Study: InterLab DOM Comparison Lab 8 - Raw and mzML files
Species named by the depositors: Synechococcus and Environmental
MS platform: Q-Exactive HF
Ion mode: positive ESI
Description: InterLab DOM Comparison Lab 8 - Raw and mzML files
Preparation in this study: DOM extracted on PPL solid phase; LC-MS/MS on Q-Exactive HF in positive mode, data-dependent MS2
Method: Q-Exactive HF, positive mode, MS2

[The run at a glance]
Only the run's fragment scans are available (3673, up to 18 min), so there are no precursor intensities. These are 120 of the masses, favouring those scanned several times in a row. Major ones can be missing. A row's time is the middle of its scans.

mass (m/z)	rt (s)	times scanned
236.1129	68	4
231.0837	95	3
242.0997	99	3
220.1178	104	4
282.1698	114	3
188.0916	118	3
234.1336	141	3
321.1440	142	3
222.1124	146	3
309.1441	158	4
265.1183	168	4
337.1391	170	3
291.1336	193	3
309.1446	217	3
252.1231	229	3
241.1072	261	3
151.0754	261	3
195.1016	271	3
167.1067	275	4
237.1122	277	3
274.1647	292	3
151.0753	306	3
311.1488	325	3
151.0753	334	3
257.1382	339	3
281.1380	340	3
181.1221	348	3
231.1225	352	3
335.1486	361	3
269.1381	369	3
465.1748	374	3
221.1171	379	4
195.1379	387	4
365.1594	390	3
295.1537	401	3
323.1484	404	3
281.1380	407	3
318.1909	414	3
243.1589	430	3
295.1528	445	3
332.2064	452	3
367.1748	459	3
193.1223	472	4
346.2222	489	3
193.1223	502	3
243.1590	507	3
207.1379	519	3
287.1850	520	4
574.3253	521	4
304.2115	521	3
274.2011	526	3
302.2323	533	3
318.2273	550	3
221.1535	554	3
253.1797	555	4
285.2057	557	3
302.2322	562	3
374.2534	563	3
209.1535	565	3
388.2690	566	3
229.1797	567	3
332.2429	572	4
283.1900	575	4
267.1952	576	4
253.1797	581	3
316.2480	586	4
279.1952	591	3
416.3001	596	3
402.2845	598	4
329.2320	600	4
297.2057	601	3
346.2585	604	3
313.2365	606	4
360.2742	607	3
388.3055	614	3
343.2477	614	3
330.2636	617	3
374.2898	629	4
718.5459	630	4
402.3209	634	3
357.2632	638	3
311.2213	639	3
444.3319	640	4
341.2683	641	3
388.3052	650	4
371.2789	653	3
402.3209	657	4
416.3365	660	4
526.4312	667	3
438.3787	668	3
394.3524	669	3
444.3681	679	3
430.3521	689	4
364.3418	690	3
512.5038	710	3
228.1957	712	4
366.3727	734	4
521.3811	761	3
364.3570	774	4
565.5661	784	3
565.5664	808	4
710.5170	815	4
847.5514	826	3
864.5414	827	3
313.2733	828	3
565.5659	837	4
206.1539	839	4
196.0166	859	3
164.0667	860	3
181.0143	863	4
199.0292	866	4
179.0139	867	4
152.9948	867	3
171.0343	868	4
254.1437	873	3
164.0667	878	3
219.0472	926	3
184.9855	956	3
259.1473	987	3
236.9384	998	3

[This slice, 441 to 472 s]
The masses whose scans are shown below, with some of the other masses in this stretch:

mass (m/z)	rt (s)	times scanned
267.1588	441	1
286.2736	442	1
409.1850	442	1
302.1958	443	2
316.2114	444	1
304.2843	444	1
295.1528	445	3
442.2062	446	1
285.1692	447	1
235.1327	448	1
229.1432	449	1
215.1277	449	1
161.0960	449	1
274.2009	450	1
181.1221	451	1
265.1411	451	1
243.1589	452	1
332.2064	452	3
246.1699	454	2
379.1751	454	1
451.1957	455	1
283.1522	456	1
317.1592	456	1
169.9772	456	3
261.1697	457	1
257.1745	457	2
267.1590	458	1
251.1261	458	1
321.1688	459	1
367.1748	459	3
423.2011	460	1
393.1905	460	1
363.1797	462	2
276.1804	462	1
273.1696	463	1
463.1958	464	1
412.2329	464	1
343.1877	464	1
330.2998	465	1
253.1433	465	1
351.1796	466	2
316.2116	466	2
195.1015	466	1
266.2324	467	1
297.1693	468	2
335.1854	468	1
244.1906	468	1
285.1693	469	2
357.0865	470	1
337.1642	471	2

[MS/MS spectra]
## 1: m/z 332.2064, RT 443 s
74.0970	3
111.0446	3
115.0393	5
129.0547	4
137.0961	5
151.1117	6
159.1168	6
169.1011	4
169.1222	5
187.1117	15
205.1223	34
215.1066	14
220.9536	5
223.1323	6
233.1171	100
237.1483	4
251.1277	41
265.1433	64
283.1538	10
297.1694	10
Ion formula C16H30NO6+; adduct and structure open. Confidence 1.00.
Fragment ions: m/z 115.0393 C5H7O3+; m/z 137.0961 C9H13O+; m/z 151.1117 C10H15O+; m/z 159.1168 C12H15+; m/z 169.1222 C10H17O2+; m/z 187.1117 C13H15O+; m/z 205.1223 C13H17O2+; m/z 215.1066 C14H15O2+; m/z 233.1171 C14H17O3+; m/z 237.1483 C14H21O3+; m/z 251.1277 C14H19O4+; m/z 265.1433 C15H21O4+; m/z 283.1538 C15H23O5+; m/z 297.1694 C16H25O5+ (loss of H2O + NH3)

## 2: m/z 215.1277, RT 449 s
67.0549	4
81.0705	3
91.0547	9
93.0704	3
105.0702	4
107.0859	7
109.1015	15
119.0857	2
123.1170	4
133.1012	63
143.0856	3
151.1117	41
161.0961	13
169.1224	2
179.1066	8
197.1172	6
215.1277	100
Ion formula C11H19O4+; adduct and structure open. Confidence 1.00.
Fragment ions: m/z 67.0549 C5H7+; m/z 81.0705 C6H9+; m/z 91.0547 C7H7+; m/z 93.0704 C7H9+; m/z 105.0702 C8H9+; m/z 107.0859 C8H11+; m/z 109.1015 C8H13+; m/z 123.1170 C9H15+ (loss of C2H4O4); m/z 133.1012 C10H13+; m/z 143.0856 C11H11+; m/z 151.1117 C10H15O+ (loss of CH2O2 + H2O); m/z 161.0961 C11H13O+ (loss of 3 H2O); m/z 179.1066 C11H15O2+ (loss of 2 H2O); m/z 197.1172 C11H17O3+ (loss of H2O); m/z 215.1277 C11H19O4+ precursor

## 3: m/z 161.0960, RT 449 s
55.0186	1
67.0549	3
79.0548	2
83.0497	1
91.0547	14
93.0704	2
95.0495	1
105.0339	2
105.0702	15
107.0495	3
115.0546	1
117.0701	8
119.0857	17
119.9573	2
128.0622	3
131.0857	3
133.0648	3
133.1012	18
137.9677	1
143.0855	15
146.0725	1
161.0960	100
Ion formula C11H13O+; adduct and structure open. Confidence 1.00.
Fragment ions: m/z 55.0186 C3H3O+; m/z 67.0549 C5H7+ (loss of C6H6O); m/z 79.0548 C6H7+ (loss of C5H6O); m/z 83.0497 C5H7O+ (loss of C6H6); m/z 91.0547 C7H7+ (loss of C4H6O); m/z 93.0704 C7H9+ (loss of C4H4O); m/z 95.0495 C6H7O+ (loss of C5H6); m/z 105.0339 C7H5O+ (loss of C4H8); m/z 105.0702 C8H9+ (loss of C3H4O); m/z 107.0495 C7H7O+ (loss of C4H6); m/z 115.0546 C9H7+ (loss of C2H6O); m/z 117.0701 C9H9+ (loss of C2H4O); m/z 119.0857 C9H11+ (loss of C2H2O); m/z 128.0622 C10H8+•; m/z 131.0857 C10H11+ (loss of CH2O); m/z 133.0648 C9H9O+ (loss of C2H4); m/z 133.1012 C10H13+ (loss of CO); m/z 143.0855 C11H11+ (loss of H2O); m/z 161.0960 C11H13O+ precursor

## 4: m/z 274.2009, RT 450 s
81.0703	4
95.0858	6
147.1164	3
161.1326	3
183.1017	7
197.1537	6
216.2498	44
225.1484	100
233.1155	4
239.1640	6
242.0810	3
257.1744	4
C14H28NO4+; most likely C14H24O4 as [M+NH4]+. No structure assigned. Confidence 0.93.
Fragment ions: m/z 81.0703 C6H9+; m/z 95.0858 C7H11+; m/z 197.1537 C12H21O2+ (loss of C2H7NO2); m/z 225.1484 C13H21O3+; m/z 239.1640 C14H23O3+ (loss of H2O + NH3); m/z 257.1744 C14H25O4+ (loss of NH3)

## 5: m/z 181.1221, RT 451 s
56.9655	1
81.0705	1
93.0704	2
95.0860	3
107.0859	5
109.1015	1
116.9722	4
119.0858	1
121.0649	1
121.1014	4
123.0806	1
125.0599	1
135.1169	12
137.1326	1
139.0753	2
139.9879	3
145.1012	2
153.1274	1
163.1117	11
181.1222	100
Dihydroactinidiolide, C11H16O2, [M+H]+, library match (level 2). SMILES CC1(C)CCCC2(C)OC(=O)C=C12. Class: Organoheterocyclic compounds > Benzofurans.
Fragment ions: m/z 81.0705 C6H9+; m/z 93.0704 C7H9+ (loss of C4H8O2); m/z 95.0860 C7H11+ (loss of C4H6O2); m/z 107.0859 C8H11+ (loss of C3H6O2); m/z 109.1015 C8H13+ (loss of C3H4O2); m/z 119.0858 C9H11+ (loss of C2H6O2); m/z 121.1014 C9H13+ (loss of C2H4O2); m/z 123.0806 C8H11O+ (loss of C3H6O); m/z 125.0599 C7H9O2+ (loss of C4H8); m/z 135.1169 C10H15+ (loss of CH2O2); m/z 137.1326 C10H17+ (loss of CO2); m/z 139.0753 C8H11O2+ (loss of C3H6); m/z 145.1012 C11H13+ (loss of 2 H2O); m/z 153.1274 C10H17O+ (loss of CO); m/z 163.1117 C11H15O+ (loss of H2O); m/z 181.1222 C11H17O2+ precursor

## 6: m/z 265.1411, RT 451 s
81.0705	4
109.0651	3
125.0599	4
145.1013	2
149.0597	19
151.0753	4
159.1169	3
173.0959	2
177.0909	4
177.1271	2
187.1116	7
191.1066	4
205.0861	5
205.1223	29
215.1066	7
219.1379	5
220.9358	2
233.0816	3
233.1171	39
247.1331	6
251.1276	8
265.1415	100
Ion formula C13H22NaO4+; adduct and structure open. This ion alone may not settle the call.

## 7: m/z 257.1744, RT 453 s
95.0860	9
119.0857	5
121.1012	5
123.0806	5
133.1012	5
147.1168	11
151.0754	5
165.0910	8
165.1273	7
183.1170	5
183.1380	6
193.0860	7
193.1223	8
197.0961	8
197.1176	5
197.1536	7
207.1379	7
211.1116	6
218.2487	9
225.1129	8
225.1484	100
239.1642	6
C14H25O4+; most likely C14H24O4 as [M+H]+. No structure assigned. Confidence 0.91.
Fragment ions: m/z 95.0860 C7H11+; m/z 119.0857 C9H11+; m/z 121.1012 C9H13+; m/z 123.0806 C8H11O+; m/z 133.1012 C10H13+; m/z 147.1168 C11H15+; m/z 165.1273 C11H17O+ (loss of C3H8O3); m/z 183.1380 C11H19O2+ (loss of C3H6O2); m/z 193.1223 C12H17O2+; m/z 197.1176 C11H17O3+ (loss of C3H8O); m/z 197.1536 C12H21O2+ (loss of C2H4O2); m/z 207.1379 C13H19O2+; m/z 225.1484 C13H21O3+ (loss of CH4O); m/z 239.1642 C14H23O3+ (loss of H2O)

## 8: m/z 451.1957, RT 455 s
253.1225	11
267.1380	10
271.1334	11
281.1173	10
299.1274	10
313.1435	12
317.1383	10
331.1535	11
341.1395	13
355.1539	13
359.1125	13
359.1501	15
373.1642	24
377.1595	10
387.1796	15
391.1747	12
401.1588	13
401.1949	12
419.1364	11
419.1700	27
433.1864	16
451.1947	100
Ion formula C23H31O9+; adduct and structure open. Confidence 0.99.
Fragment ions: m/z 253.1225 C17H17O2+; m/z 267.1380 C18H19O2+; m/z 271.1334 C17H19O3+; m/z 313.1435 C19H21O4+; m/z 317.1383 C18H21O5+; m/z 341.1395 C20H21O5+; m/z 355.1539 C21H23O5+; m/z 359.1501 C20H23O6+ (loss of C3H8O3); m/z 373.1642 C21H25O6+ (loss of C2H6O3); m/z 377.1595 C20H25O7+ (loss of C3H6O2); m/z 391.1747 C21H27O7+ (loss of C2H4O2); m/z 419.1700 C22H27O8+ (loss of CH4O); m/z 433.1864 C23H29O8+ (loss of H2O); m/z 451.1947 C23H31O9+ precursor

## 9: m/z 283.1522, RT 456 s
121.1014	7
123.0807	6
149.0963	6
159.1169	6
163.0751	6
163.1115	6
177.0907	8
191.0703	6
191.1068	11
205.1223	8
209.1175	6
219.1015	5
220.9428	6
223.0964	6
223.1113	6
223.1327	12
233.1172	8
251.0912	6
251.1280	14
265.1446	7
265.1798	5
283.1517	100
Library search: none. No formula scored well. Neutral losses: C2H4O2 to 223.1327. Low-mass fragments fit 159.1169 C12H15+, 149.0963 C10H13O+, 121.1014 C9H13+.

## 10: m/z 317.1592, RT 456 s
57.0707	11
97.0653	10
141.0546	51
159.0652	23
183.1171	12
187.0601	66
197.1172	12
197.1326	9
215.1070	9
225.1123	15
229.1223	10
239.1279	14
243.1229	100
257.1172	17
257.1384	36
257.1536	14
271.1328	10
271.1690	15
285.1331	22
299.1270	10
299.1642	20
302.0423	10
C15H25O7+; most likely C15H24O7 as [M+H]+. No structure assigned. Confidence 0.75.
Fragment ions: m/z 57.0707 C4H9+; m/z 97.0653 C6H9O+; m/z 141.0546 C7H9O3+; m/z 159.0652 C7H11O4+; m/z 183.1171 C14H15+; m/z 187.0601 C8H11O5+; m/z 197.1172 C11H17O3+; m/z 215.1070 C14H15O2+; m/z 225.1123 C12H17O4+ (loss of C3H8O3); m/z 239.1279 C13H19O4+ (loss of C2H6O3); m/z 243.1229 C12H19O5+ (loss of C3H6O2); m/z 257.1384 C13H21O5+ (loss of C2H4O2); m/z 285.1331 C14H21O6+ (loss of CH4O)

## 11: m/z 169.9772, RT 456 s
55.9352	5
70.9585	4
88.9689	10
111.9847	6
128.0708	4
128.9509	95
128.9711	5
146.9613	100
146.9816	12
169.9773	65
Reads as inorganic or metal-containing ion. Confidence 0.80.

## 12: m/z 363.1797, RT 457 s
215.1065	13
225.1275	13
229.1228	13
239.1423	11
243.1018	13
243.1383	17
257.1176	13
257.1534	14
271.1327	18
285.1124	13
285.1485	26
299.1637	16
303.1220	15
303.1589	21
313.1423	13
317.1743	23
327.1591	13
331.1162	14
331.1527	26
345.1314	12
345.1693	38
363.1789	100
C20H27O6+; most likely C20H26O6 as [M+H]+. No structure assigned. Confidence 0.84.
Fragment ions: m/z 215.1065 C14H15O2+; m/z 225.1275 C16H17O+; m/z 229.1228 C15H17O2+; m/z 243.1018 C15H15O3+; m/z 243.1383 C16H19O2+; m/z 257.1176 C16H17O3+; m/z 257.1534 C17H21O2+; m/z 271.1327 C17H19O3+ (loss of C3H8O3); m/z 285.1124 C17H17O4+; m/z 285.1485 C18H21O3+ (loss of C2H6O3); m/z 303.1589 C18H23O4+ (loss of C2H4O2); m/z 327.1591 C20H23O4+ (loss of 2 H2O); m/z 345.1693 C20H25O5+ (loss of H2O); m/z 363.1789 C20H27O6+ precursor
Chance of each structure for C20H26O6 [M+H]+: C=C1CC23CC1CCC2C1(CCC(=O)O)OC(=O)C(C)C1C3C(=O)OC: 0.04; COC1=C(C)C2CC(=O)OC3CC4CCC(O)C(=O)C4(C)C(C1=O)C32C: 0.04; COC(=O)C1C2C3(CCC(O)C2(C)C(=O)O3)C2CCC3(C)CC12CC3=O: 0.03; other: 0.89

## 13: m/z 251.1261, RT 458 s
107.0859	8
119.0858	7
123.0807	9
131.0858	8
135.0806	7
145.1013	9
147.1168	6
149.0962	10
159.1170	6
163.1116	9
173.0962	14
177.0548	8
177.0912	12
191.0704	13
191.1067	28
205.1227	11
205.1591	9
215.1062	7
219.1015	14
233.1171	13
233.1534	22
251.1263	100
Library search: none. No formula scored well. Neutral losses: H2O to 233.1171, CH4O to 219.1015, 2 H2O to 215.1062, C2H4O2 to 191.1067. Low-mass fragments fit 163.1116 C11H15O+, 159.1170 C12H15+, 149.0962 C10H13O+, 147.1168 C11H15+, 145.1013 C11H13+, 135.0806 C9H11O+, 131.0858 C10H11+, 123.0807 C8H11O+, 119.0858 C9H11+, 107.0859 C8H11+.

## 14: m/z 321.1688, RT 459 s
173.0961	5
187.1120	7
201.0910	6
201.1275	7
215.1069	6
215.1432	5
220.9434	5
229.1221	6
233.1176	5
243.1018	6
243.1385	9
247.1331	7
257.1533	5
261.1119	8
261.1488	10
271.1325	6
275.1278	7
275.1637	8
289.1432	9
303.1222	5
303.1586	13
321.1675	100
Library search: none. No formula scored well. Neutral losses: H2O to 303.1586, CH4O to 289.1432, CH2O2 to 275.1637, C2H4O2 to 261.1488.

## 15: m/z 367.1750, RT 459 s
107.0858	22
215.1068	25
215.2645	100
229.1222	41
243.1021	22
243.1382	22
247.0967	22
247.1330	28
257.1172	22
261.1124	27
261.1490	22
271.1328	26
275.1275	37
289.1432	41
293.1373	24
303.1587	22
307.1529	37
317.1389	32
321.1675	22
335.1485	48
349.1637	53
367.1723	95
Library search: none. No formula scored well. Neutral losses: CH2O2 + H2O to 303.1587. Low-mass fragments fit 107.0858 C8H11+.

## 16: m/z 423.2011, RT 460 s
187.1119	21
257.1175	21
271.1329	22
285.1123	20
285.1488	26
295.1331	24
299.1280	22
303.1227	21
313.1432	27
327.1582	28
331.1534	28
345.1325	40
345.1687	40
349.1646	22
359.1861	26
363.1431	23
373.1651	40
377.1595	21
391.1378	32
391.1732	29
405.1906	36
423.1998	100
C22H31O8+; most likely C22H30O8 as [M+H]+. No structure assigned. Confidence 0.91.
Fragment ions: m/z 187.1119 C13H15O+; m/z 257.1175 C16H17O3+; m/z 271.1329 C17H19O3+; m/z 285.1488 C18H21O3+; m/z 295.1331 C19H19O3+; m/z 303.1227 C17H19O5+; m/z 313.1432 C19H21O4+; m/z 349.1646 C19H25O6+ (loss of C3H6O2); m/z 359.1861 C21H27O5+ (loss of CH2O2 + H2O); m/z 373.1651 C21H25O6+; m/z 377.1595 C20H25O7+ (loss of C2H6O); m/z 405.1906 C22H29O7+ (loss of H2O); m/z 423.1998 C22H31O8+ precursor

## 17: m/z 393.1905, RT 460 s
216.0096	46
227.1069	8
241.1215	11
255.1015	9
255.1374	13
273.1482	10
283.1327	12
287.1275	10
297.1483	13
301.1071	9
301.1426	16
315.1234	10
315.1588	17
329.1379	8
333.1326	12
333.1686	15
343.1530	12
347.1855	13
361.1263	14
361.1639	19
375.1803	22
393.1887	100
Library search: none. No formula scored well. Neutral losses: H2O to 375.1803, CH2O2 to 347.1855.

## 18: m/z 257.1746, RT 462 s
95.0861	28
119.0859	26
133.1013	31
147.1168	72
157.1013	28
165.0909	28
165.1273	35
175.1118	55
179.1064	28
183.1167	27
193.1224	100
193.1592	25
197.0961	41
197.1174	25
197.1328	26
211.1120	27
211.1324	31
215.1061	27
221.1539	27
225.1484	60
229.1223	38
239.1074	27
C14H25O4+; most likely C14H24O4 as [M+H]+. No structure assigned. Confidence 0.80.
Fragment ions: m/z 95.0861 C7H11+; m/z 119.0859 C9H11+; m/z 133.1013 C10H13+; m/z 147.1168 C11H15+; m/z 157.1013 C12H13+; m/z 165.1273 C11H17O+ (loss of C3H8O3); m/z 175.1118 C12H15O+; m/z 179.1064 C11H15O2+; m/z 193.1224 C12H17O2+; m/z 193.1592 C13H21O+ (loss of CH2O2 + H2O); m/z 197.1174 C11H17O3+ (loss of C3H8O); m/z 211.1324 C12H19O3+ (loss of C2H6O); m/z 221.1539 C14H21O2+ (loss of 2 H2O); m/z 225.1484 C13H21O3+ (loss of CH4O)

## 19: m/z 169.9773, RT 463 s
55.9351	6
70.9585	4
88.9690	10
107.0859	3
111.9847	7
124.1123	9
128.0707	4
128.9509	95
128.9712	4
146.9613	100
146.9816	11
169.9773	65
Reads as inorganic or metal-containing ion. Confidence 0.80.

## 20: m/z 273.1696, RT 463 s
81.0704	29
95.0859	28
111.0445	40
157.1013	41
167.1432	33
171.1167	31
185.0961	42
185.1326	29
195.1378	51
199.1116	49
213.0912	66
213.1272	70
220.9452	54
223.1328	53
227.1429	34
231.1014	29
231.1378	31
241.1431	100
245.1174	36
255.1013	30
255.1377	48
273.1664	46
C14H25O5+; most likely C14H24O5 as [M+H]+. No structure assigned. A better scan would help confirm this. Confidence 0.93.
Fragment ions: m/z 81.0704 C6H9+; m/z 95.0859 C7H11+; m/z 111.0445 C6H7O2+; m/z 157.1013 C12H13+; m/z 167.1432 C11H19O+; m/z 171.1167 C13H15+; m/z 185.0961 C13H13O+; m/z 195.1378 C12H19O2+ (loss of C2H6O3); m/z 223.1328 C13H19O3+; m/z 241.1431 C13H21O4+ (loss of CH4O)

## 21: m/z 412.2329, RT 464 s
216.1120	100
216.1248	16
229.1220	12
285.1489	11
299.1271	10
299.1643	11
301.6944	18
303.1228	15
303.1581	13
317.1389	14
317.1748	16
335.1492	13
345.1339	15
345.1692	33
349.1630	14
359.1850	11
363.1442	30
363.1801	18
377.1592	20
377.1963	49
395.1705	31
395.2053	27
C21H34NO7+; most likely C21H30O7 as [M+NH4]+. No structure assigned.

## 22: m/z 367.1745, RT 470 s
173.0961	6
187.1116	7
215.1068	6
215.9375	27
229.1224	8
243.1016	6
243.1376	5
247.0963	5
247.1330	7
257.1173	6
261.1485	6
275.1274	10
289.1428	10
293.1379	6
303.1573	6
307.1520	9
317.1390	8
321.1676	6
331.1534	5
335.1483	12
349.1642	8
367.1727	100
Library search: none. No formula scored well. Neutral losses: H2O to 349.1642, CH4O to 335.1483, 2 H2O to 331.1534, C6H12O6 to 187.1116. Low-mass fragments fit 173.0961 C12H13O+.

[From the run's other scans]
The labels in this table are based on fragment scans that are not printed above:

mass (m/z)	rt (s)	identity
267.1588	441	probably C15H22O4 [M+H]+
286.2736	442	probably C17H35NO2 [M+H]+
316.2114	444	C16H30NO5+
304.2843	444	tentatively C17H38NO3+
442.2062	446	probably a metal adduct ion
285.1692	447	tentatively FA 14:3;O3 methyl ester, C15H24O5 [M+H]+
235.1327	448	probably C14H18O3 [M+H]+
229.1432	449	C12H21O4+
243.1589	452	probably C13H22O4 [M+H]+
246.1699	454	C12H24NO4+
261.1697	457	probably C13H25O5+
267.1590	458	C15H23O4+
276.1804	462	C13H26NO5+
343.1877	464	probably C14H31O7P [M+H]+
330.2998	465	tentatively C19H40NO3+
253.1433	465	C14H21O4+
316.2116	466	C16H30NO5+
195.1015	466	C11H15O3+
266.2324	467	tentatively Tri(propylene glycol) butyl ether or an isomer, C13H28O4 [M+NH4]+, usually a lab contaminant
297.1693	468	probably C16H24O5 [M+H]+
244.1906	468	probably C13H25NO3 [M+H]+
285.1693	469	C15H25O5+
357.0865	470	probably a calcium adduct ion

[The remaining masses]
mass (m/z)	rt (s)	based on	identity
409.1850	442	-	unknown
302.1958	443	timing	probably [M+NH4]+ of the molecule that gives 285.1692 (tentatively FA 14:3;O3 methyl ester)
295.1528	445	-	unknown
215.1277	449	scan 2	C11H19O4+
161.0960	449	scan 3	C11H13O+
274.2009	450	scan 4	probably C14H24O4 [M+NH4]+
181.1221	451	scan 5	putatively Dihydroactinidiolide, C11H16O2 [M+H]+
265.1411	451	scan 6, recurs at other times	probably C13H22NaO4+ (perhaps background, or a peak's tail)
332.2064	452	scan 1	C16H30NO6+
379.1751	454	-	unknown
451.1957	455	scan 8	C23H31O9+
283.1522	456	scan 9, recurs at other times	unknown (perhaps background, or a peak's tail)
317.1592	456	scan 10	probably C15H24O7 [M+H]+
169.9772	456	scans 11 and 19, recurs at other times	probably an inorganic or metal-containing ion (perhaps background, or a peak's tail)
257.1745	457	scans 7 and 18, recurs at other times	probably C14H24O4 [M+H]+ (perhaps background, or a peak's tail)
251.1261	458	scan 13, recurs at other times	unknown (perhaps background, or a peak's tail)
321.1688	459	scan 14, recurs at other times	unknown (perhaps background, or a peak's tail)
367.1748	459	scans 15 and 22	unknown
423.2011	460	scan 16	probably C22H30O8 [M+H]+
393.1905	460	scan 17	unknown
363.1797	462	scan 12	probably C20H26O6 [M+H]+
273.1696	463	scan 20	probably C14H24O5 [M+H]+
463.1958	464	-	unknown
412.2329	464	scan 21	probably C21H30O7 [M+NH4]+
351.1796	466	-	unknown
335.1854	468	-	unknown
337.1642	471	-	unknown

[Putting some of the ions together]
- At 447 s, 2 masses probably come from one molecule, tentatively FA 14:3;O3 methyl ester (C15H24O5): 285.1692 [M+H]+ and 302.1958 [M+NH4]+.